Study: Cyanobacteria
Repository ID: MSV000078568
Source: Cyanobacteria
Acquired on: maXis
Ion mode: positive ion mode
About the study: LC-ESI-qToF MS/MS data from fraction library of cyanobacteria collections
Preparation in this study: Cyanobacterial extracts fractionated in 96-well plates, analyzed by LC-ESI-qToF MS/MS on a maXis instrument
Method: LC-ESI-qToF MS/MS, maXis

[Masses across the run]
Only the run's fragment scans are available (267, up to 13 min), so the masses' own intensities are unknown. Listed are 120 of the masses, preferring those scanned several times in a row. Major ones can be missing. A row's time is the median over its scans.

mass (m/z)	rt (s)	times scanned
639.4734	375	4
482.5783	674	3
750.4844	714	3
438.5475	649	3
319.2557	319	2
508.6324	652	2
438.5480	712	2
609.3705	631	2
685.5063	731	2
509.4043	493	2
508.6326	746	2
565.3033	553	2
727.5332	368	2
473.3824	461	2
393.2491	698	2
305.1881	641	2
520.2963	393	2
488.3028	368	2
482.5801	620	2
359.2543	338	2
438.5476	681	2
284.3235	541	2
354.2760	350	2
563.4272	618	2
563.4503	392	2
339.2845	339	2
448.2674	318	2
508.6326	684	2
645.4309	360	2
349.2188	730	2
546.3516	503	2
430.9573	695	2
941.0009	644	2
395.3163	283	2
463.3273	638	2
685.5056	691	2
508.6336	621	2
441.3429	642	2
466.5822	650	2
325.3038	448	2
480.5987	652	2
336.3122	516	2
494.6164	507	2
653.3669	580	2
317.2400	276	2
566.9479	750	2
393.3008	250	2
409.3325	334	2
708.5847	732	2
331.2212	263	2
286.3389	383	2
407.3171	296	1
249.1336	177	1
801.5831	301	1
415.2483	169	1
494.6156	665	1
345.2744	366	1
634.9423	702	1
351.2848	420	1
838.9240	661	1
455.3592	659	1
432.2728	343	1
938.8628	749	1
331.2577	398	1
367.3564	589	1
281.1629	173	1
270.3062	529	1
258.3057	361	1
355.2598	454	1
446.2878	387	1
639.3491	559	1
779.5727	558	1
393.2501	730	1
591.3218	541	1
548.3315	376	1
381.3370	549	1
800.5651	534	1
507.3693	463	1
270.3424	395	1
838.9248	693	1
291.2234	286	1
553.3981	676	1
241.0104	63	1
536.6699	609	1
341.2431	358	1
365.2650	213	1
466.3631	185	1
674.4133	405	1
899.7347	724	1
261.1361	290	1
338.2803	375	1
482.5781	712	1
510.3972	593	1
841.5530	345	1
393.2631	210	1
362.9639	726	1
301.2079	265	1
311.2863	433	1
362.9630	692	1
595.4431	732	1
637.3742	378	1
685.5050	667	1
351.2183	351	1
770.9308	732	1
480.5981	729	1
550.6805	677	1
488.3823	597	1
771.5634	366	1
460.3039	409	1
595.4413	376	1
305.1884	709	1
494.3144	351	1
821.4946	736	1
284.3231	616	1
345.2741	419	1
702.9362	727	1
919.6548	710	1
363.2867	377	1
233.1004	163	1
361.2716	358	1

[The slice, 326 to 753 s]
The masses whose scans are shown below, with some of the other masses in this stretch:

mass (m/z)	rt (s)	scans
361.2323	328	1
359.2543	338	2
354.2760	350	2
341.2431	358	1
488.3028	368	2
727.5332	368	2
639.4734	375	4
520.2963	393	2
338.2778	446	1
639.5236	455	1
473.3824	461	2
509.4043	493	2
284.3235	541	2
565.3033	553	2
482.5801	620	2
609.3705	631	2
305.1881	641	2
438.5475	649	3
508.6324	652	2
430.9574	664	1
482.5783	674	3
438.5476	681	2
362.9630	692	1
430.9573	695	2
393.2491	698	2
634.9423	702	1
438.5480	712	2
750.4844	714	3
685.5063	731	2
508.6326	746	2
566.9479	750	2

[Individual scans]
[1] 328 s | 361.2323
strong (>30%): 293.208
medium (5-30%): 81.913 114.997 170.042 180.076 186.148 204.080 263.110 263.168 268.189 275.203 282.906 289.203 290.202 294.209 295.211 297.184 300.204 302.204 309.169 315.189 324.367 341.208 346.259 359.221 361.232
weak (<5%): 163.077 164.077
Ion formula probably C20H34NaO4+. Another ion of the same compound would help confirm this.
Annotated peaks:
361.232: C20H34NaO4+ (precursor)
315.189: C18H28NaO3+
275.203: C18H27O2+
163.077: C10H11O2+

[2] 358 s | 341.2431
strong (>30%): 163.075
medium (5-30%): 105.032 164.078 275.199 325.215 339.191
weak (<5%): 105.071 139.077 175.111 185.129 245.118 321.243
Ion formula probably C21H34NaO2+. Another ion of the same compound would help confirm this.
Annotated peaks:
325.215: C20H30NaO2+
163.075: C10H11O2+
139.077: C8H11O2+
105.071: C8H9+

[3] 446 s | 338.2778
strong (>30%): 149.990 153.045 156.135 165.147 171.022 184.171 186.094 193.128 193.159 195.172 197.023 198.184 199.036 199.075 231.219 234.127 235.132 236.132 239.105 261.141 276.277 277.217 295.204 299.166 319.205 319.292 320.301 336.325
Ion formula probably C21H37O3+. What was isolated is the M+1 isotope of that ion.

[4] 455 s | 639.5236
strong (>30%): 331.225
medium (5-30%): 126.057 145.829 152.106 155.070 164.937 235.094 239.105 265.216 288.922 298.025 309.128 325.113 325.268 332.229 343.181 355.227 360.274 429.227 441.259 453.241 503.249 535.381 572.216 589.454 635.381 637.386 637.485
Ion formula probably C38H71O7+. Another ion of the same compound would help confirm this.
Annotated peaks:
331.225: C21H31O3+
265.216: C17H29O2+
239.105: C16H15O2+
155.070: C8H11O3+

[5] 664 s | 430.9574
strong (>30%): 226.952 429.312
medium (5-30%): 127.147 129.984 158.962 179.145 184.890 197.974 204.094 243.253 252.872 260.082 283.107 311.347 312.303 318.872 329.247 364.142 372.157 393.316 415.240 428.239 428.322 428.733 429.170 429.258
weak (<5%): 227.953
Reads as inorganic or metal-containing ion. This scan alone may not settle the call.

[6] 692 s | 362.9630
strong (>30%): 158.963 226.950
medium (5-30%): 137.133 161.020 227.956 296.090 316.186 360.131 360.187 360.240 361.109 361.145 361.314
Reads as inorganic or metal-containing ion.

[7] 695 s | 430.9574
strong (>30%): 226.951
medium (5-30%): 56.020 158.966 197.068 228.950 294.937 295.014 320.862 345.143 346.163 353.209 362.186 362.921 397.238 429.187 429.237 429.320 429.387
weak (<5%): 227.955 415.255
Reads as inorganic or metal-containing ion.

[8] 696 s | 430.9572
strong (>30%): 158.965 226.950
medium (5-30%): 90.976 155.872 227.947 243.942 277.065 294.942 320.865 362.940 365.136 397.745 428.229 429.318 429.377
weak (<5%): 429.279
Reads as inorganic or metal-containing ion.

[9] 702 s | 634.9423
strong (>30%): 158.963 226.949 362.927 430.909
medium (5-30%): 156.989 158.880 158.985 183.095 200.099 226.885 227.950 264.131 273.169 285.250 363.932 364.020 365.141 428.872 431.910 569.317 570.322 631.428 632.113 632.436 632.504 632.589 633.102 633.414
Reads as inorganic or metal-containing ion. This scan alone may not settle the call.

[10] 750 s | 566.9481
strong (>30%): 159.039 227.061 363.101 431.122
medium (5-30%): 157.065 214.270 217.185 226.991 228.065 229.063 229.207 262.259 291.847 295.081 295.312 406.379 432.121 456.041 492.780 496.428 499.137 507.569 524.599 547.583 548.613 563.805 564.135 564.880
Reads as inorganic or metal-containing ion. This scan alone may not settle the call.

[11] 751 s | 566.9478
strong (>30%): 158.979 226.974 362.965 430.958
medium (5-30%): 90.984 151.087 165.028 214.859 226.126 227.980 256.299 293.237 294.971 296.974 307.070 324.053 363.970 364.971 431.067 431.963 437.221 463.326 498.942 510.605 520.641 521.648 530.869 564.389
Reads as inorganic or metal-containing ion. This scan alone may not settle the call.

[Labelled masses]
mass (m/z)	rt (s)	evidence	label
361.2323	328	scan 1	tentatively C20H34NaO4+
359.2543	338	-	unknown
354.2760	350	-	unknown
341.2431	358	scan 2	tentatively C21H34NaO2+
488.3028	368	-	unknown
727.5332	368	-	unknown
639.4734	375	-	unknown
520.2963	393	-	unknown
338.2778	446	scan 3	perhaps an isotope peak of C21H37O3+
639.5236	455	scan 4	tentatively C38H71O7+
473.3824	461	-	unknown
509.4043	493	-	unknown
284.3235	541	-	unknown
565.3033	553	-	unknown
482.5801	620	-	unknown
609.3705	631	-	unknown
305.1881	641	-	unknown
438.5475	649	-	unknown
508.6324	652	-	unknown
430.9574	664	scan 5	probably an inorganic or metal-containing ion
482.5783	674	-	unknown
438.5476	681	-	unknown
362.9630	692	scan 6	probably an inorganic or metal-containing ion
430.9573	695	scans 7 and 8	probably an inorganic or metal-containing ion
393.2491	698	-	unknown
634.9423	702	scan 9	probably an inorganic or metal-containing ion
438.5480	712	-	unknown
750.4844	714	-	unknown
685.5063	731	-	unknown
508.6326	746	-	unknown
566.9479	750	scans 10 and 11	probably an inorganic or metal-containing ion